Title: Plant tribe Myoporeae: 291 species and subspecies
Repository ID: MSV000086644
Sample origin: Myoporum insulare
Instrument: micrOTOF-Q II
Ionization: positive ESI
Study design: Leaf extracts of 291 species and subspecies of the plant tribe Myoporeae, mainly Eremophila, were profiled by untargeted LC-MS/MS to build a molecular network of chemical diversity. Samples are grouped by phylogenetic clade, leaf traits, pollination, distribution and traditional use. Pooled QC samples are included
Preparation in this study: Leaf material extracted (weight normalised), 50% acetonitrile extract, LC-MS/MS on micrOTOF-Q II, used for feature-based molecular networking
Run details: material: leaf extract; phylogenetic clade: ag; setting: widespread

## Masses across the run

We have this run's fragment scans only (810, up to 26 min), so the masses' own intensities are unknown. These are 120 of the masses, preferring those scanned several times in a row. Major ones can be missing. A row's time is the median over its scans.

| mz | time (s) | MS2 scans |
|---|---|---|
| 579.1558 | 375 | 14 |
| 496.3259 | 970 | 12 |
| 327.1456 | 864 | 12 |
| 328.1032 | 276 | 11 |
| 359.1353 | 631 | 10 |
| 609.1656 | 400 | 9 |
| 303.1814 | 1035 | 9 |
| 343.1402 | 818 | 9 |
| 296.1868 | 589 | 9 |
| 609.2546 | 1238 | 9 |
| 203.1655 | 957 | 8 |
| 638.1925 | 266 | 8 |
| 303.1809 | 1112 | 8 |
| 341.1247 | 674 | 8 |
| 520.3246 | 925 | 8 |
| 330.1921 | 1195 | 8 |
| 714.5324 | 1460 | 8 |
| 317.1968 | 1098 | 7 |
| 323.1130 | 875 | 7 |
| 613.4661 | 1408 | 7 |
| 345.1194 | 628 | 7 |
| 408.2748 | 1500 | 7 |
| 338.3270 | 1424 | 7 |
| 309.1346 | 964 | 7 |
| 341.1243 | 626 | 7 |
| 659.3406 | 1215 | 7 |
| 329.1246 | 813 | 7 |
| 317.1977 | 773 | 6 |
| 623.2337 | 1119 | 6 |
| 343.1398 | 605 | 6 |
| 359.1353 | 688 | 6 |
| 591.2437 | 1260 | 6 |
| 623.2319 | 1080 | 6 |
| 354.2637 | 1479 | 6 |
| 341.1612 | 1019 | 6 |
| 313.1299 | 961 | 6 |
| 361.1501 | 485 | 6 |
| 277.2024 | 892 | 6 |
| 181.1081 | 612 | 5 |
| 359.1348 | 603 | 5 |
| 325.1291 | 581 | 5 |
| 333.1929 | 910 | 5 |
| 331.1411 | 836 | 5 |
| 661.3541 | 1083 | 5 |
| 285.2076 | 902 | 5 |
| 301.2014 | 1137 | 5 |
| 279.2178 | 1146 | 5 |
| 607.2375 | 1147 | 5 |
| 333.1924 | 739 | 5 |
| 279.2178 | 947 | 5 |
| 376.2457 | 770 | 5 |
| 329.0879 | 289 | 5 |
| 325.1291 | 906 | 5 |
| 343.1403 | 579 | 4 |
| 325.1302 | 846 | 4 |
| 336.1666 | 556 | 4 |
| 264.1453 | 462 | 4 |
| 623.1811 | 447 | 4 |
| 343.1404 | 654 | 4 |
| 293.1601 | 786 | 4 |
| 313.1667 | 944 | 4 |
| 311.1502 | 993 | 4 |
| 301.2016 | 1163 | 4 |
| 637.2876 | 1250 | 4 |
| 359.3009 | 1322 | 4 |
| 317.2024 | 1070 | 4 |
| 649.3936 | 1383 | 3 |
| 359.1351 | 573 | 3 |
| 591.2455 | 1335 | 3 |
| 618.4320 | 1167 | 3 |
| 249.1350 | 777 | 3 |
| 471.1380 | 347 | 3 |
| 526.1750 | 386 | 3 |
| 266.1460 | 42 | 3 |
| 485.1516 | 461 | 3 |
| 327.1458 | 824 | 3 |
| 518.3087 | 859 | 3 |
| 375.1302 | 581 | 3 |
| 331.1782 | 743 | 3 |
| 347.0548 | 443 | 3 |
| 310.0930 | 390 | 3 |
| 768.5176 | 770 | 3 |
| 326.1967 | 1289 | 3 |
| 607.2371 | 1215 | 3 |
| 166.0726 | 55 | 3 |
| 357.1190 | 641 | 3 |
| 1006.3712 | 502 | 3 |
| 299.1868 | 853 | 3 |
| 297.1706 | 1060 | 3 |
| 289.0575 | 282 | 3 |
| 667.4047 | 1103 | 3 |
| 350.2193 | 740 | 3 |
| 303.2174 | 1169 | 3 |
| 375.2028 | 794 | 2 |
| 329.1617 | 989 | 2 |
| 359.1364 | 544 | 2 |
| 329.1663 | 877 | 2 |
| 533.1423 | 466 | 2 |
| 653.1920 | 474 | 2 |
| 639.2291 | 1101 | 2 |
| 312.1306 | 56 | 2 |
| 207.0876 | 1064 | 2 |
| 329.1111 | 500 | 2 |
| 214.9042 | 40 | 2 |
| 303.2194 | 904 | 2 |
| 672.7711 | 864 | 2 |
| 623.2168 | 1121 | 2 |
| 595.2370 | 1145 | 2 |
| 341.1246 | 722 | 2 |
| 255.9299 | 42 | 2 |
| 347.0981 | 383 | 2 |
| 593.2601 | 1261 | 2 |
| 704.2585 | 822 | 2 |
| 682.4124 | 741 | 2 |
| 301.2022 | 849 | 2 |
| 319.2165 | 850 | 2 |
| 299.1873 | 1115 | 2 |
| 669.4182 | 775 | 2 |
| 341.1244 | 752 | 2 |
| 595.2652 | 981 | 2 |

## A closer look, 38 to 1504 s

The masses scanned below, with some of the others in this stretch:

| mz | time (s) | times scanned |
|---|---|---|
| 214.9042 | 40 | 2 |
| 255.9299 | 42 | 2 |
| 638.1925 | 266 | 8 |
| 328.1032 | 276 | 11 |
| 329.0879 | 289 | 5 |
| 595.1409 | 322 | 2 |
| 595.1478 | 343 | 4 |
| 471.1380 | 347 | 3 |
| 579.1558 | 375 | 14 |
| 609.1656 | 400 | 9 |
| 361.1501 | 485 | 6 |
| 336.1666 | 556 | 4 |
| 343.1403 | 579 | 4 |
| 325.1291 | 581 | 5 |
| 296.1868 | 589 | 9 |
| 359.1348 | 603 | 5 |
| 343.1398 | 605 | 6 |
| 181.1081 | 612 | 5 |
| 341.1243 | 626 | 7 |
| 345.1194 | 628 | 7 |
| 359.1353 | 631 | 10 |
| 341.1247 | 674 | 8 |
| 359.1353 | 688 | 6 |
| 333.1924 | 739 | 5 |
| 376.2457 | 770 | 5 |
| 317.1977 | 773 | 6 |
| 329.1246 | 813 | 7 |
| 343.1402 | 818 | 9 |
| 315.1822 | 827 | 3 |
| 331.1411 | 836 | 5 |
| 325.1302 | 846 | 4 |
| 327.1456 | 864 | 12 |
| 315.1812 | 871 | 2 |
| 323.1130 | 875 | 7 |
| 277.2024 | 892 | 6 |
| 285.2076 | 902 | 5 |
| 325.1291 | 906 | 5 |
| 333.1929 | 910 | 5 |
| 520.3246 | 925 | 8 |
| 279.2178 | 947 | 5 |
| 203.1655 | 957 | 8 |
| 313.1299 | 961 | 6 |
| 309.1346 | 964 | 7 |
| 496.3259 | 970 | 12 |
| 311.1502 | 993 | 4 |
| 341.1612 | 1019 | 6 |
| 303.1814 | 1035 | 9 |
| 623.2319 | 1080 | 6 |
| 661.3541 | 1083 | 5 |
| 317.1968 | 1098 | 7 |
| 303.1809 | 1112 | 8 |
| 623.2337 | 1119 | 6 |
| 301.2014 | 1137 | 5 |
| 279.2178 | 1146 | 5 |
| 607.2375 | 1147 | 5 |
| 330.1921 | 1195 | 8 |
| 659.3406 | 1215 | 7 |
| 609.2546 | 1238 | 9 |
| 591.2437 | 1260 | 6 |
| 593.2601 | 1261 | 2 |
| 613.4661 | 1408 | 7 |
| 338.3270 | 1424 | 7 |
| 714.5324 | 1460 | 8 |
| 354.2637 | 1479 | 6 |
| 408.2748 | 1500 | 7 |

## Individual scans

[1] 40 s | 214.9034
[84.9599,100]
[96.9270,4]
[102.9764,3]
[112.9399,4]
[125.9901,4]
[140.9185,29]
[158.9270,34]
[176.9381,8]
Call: Likely inorganic or metal-containing ion.

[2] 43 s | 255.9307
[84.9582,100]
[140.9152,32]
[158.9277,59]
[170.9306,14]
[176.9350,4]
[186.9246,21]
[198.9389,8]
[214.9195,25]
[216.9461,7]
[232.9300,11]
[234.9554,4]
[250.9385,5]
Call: Likely inorganic or metal-containing ion.

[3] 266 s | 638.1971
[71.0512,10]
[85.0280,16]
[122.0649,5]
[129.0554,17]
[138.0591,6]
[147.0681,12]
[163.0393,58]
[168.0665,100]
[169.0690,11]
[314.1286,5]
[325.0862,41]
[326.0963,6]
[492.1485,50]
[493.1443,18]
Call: Assigned product ions: 168.0665 C8H10NO3+, 163.0393 C9H7O3+. Ion C29H36NO15+, likely [M+H]+ of C29H35NO15; structure open.

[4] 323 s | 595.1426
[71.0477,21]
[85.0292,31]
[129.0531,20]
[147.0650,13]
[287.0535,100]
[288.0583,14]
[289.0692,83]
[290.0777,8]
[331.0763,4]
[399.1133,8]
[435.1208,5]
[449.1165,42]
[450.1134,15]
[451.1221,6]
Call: The ion is C30H27O13+. Likely class: Flavonoids. A better scan would help confirm this.
Possible structures for C30H26O13 [M+H]+ (probability):
  Tiliroside, O=C(C=Cc1ccc(O)cc1)OCC1OC(Oc2c(-c3ccc(O)cc3)oc3cc(O)cc(O)c3c2=O)C(O)C(O)C1O: 0.09
  buddlenoid A, O=C(C=Cc1ccc(O)cc1)OCC1OC(Oc2cc(O)c3c(=O)c(O)c(-c4ccc(O)cc4)oc3c2)C(O)C(O)C1O: 0.05
  O=C(C=Cc1ccc(O)cc1)OCC1OC(Oc2cc3c(O)cc(=O)cc-3oc2-c2ccc(O)c(O)c2)C(O)C(O)C1O: 0.04
  7-O-(4-Hydroxycinnamoyl) astragalin, O=C(C=Cc1ccc(O)cc1)Oc1cc(O)c2c(=O)c(OC3OC(CO)C(O)C(O)C3O)c(-c3ccc(O)cc3)oc2c1: 0.03
  not listed: 0.79

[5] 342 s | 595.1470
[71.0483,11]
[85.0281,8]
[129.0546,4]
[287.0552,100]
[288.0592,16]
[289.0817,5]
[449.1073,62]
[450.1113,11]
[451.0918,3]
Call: Assigned product ions: 449.1073 C21H21O11+, 287.0552 C15H11O6+. Ion C30H27O13+, likely [M+H]+ of C30H26O13; structure open.
Possible structures for C30H26O13 [M+H]+ (probability):
  Tiliroside, O=C(C=Cc1ccc(O)cc1)OCC1OC(Oc2c(-c3ccc(O)cc3)oc3cc(O)cc(O)c3c2=O)C(O)C(O)C1O: 0.10
  buddlenoid A, O=C(C=Cc1ccc(O)cc1)OCC1OC(Oc2cc(O)c3c(=O)c(O)c(-c4ccc(O)cc4)oc3c2)C(O)C(O)C1O: 0.05
  O=C(C=Cc1ccc(O)cc1)OCC1OC(Oc2cc3c(O)cc(=O)cc-3oc2-c2ccc(O)c(O)c2)C(O)C(O)C1O: 0.04
  7-O-(4-Hydroxycinnamoyl) astragalin, O=C(C=Cc1ccc(O)cc1)Oc1cc(O)c2c(=O)c(OC3OC(CO)C(O)C(O)C3O)c(-c3ccc(O)cc3)oc2c1: 0.03
  not listed: 0.78

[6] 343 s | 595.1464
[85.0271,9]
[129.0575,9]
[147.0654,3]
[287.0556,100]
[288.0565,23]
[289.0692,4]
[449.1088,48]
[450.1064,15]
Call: Assigned ions: 449.1088 C21H21O11+, 287.0556 C15H11O6+, 85.0271 C4H5O2+. Ion C30H27O13+, likely [M+H]+ of C30H26O13; structure open. Likely class: Flavonoids.
Possible structures for C30H26O13 [M+H]+ (probability):
  Tiliroside, O=C(C=Cc1ccc(O)cc1)OCC1OC(Oc2c(-c3ccc(O)cc3)oc3cc(O)cc(O)c3c2=O)C(O)C(O)C1O: 0.10
  buddlenoid A, O=C(C=Cc1ccc(O)cc1)OCC1OC(Oc2cc(O)c3c(=O)c(O)c(-c4ccc(O)cc4)oc3c2)C(O)C(O)C1O: 0.05
  O=C(C=Cc1ccc(O)cc1)OCC1OC(Oc2cc3c(O)cc(=O)cc-3oc2-c2ccc(O)c(O)c2)C(O)C(O)C1O: 0.04
  7-O-(4-Hydroxycinnamoyl) astragalin, O=C(C=Cc1ccc(O)cc1)Oc1cc(O)c2c(=O)c(OC3OC(CO)C(O)C(O)C3O)c(-c3ccc(O)cc3)oc2c1: 0.03
  not listed: 0.78

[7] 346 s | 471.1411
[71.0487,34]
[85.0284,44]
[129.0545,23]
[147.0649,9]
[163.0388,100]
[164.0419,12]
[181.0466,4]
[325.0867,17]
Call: Likely metal adduct ion.

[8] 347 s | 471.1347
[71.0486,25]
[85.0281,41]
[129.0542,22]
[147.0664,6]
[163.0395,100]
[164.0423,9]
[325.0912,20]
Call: Likely metal adduct ion.

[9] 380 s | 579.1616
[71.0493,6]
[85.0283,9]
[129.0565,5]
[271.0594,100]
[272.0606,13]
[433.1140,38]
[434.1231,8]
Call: Tentatively Isorhoifolin, CC1OC(OCC2OC(Oc3cc(O)c4c(=O)cc(-c5ccc(O)cc5)oc4c3)C(O)C(O)C2O)C(O)C(O)C1O or a related isomer (C27H30O14, [M+H]+).

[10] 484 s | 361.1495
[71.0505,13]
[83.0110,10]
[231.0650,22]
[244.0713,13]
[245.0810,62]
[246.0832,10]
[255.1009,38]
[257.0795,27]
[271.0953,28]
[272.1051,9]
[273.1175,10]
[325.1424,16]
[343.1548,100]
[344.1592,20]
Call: Likely metal adduct ion.

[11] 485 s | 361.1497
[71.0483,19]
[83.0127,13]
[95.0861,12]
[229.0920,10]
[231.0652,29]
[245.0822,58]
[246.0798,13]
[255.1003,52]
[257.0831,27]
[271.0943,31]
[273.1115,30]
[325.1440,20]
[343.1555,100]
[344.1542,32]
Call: Likely metal adduct ion.

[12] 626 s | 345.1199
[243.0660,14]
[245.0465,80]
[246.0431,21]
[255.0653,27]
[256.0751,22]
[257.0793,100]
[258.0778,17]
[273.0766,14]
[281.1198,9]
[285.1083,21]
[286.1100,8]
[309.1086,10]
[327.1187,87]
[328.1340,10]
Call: Likely metal adduct ion.

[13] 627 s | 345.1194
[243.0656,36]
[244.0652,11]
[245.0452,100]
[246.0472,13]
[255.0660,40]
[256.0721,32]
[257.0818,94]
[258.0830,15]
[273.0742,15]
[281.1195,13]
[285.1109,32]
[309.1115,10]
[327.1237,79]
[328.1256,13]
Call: Likely metal adduct ion.

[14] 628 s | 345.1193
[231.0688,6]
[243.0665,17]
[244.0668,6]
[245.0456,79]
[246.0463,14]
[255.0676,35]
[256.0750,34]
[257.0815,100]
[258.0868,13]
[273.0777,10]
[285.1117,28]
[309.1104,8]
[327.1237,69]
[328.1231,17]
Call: Likely metal adduct ion.

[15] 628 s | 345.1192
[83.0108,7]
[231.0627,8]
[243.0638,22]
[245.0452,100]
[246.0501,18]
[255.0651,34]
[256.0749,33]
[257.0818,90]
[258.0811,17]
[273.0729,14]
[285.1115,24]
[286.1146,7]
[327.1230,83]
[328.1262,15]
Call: Likely metal adduct ion.

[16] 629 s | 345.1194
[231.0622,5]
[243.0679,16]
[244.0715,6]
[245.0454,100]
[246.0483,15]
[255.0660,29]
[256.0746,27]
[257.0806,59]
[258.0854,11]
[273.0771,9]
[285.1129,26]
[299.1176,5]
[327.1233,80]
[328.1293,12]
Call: Likely metal adduct ion.

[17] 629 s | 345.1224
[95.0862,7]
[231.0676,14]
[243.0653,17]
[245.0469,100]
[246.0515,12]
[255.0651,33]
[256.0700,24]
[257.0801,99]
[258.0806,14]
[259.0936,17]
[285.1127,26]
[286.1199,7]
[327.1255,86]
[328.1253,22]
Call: Likely metal adduct ion.

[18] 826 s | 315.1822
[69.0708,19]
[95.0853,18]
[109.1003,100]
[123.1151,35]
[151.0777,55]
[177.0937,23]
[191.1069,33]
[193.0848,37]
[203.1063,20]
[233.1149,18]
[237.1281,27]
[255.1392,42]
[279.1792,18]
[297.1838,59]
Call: Reads as calcium adduct ion (CaC13H32O4Na+).

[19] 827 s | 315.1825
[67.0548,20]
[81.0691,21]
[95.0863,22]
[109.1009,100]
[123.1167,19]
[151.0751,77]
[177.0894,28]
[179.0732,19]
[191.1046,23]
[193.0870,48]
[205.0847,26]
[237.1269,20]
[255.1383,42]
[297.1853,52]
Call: Reads as calcium adduct ion (CaC13H32O4Na+).

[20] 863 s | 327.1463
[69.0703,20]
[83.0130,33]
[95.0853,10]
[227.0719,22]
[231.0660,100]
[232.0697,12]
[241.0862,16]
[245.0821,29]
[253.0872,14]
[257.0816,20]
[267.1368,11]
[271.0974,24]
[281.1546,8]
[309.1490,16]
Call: Likely metal adduct ion.

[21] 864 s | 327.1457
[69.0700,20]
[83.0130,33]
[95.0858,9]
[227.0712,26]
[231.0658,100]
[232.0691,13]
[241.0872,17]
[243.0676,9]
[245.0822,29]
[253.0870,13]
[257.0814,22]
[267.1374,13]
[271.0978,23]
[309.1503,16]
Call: Likely metal adduct ion.

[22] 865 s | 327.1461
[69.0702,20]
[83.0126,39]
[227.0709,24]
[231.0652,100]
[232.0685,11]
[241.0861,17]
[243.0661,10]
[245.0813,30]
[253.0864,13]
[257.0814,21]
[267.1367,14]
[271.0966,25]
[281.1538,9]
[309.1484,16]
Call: Likely metal adduct ion.

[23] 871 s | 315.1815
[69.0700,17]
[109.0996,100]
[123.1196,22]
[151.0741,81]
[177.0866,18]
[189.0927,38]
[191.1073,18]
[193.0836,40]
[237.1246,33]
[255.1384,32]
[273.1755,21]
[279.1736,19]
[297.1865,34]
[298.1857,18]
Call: Reads as calcium adduct ion (CaC13H32O4Na+).

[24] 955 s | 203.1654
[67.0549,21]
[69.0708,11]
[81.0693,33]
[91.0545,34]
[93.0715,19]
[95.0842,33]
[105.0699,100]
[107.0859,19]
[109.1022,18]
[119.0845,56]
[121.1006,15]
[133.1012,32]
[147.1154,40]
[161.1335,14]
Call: Ion formula probably C11H23O3+. A better scan would help confirm this.

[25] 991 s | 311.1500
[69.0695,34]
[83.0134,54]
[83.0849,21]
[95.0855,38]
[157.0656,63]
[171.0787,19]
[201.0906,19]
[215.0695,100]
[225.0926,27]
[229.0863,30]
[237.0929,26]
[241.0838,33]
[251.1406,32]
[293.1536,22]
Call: Reads as calcium adduct ion (CaC15H27O4+).

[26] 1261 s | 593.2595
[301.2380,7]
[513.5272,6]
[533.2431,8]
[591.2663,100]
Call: Ion formula probably C31H37N4O8+. A better scan would help confirm this.

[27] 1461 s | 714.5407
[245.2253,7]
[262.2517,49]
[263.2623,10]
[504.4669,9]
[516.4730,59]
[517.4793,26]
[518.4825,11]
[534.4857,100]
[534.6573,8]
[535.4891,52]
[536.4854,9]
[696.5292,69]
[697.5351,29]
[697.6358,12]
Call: Losses from the precursor: H2O to 696.5292. Fragments: 534.4857 C34H64NO3+, 516.4730 C34H62NO2+. A weak lead: HexCer 34:2;O3, C40H75NO9, [M+H]+.

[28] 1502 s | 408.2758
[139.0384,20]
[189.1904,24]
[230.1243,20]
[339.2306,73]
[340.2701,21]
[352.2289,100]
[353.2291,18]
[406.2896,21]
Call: Fragment formulas: 353.2291 C20H33O5+, 139.0384 C7H7O3+. Ion formula probably C23H38NO5+.

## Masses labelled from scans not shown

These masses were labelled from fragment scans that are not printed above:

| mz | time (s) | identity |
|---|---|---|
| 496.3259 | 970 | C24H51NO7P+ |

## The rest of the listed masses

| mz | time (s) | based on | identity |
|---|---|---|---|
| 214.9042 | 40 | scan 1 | probably an inorganic or metal-containing ion |
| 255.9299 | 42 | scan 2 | probably an inorganic or metal-containing ion |
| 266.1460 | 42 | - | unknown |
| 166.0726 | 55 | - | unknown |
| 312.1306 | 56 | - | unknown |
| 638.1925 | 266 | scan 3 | probably C29H35NO15 [M+H]+ |
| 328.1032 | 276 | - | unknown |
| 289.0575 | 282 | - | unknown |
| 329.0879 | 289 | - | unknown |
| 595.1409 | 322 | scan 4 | probably C30H27O13+ |
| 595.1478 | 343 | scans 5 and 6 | probably C30H26O13 [M+H]+ |
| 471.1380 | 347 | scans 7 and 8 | probably a metal adduct ion |
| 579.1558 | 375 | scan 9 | tentatively Isorhoifolin or an isomer, C27H30O14 [M+H]+ |
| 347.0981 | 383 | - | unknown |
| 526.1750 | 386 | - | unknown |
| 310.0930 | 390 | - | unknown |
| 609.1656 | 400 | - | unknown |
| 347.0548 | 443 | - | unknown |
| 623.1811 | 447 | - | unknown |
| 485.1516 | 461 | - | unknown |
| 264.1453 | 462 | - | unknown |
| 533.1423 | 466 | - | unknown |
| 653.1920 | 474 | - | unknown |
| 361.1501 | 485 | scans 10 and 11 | probably a metal adduct ion |
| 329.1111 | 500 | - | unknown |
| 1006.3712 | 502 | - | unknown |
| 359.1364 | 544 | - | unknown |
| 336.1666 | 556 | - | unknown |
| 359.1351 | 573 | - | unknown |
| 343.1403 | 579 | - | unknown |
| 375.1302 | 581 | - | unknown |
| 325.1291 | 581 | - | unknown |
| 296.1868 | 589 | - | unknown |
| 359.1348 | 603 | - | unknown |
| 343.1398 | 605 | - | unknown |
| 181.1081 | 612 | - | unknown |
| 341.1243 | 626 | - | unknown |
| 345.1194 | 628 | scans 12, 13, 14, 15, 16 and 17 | probably a metal adduct ion |
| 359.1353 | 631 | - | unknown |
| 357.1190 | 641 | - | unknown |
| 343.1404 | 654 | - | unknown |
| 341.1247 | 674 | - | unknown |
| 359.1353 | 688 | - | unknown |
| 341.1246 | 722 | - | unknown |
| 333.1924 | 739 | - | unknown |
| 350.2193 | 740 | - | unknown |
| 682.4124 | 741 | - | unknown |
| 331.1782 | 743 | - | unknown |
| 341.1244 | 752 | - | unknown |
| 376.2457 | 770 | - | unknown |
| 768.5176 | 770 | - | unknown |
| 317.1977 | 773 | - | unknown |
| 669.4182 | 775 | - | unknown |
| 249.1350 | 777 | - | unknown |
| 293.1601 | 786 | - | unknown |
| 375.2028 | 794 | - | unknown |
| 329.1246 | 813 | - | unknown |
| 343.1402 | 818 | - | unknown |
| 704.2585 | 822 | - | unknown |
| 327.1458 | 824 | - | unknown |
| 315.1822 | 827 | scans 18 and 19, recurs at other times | probably a calcium adduct ion (perhaps background, or a peak's tail) |
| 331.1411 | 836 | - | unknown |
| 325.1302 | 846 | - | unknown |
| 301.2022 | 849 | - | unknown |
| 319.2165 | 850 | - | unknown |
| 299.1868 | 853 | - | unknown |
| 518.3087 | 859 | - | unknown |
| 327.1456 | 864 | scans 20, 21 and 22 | probably a metal adduct ion |
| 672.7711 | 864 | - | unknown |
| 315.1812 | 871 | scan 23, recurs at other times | probably a calcium adduct ion (perhaps background, or a peak's tail) |
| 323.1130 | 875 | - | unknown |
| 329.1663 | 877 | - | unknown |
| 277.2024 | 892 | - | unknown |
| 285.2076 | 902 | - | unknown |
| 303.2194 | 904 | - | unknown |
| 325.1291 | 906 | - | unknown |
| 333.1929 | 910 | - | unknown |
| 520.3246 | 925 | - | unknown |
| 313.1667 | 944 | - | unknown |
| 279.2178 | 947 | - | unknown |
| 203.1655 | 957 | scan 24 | tentatively C11H23O3+ |
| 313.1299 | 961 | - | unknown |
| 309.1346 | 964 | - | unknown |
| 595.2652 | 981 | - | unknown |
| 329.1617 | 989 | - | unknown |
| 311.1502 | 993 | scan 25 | probably a calcium adduct ion |
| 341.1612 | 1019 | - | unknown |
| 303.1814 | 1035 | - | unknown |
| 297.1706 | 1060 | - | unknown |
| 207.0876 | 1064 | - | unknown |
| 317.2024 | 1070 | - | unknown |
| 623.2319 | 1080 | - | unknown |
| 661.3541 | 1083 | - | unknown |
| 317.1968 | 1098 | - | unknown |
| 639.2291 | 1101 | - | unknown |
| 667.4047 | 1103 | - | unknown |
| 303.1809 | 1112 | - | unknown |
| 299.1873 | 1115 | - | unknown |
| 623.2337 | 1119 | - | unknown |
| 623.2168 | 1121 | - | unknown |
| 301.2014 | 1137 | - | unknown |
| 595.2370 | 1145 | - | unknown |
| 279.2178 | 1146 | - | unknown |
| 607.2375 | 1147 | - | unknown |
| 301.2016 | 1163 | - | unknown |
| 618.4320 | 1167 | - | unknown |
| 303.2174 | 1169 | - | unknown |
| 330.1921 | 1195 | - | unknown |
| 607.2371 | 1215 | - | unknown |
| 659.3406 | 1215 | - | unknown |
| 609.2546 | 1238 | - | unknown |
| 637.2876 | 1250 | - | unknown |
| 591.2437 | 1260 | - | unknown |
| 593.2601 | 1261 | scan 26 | tentatively C31H37N4O8+ |
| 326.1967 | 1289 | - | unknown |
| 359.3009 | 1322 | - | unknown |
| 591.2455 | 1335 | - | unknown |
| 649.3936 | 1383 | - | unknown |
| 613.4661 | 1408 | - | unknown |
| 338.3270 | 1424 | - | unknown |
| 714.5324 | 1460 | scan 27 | tentatively HexCer 34:2;O3, C40H75NO9 [M+H]+ |
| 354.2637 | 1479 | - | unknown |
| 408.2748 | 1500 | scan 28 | tentatively C23H38NO5+ |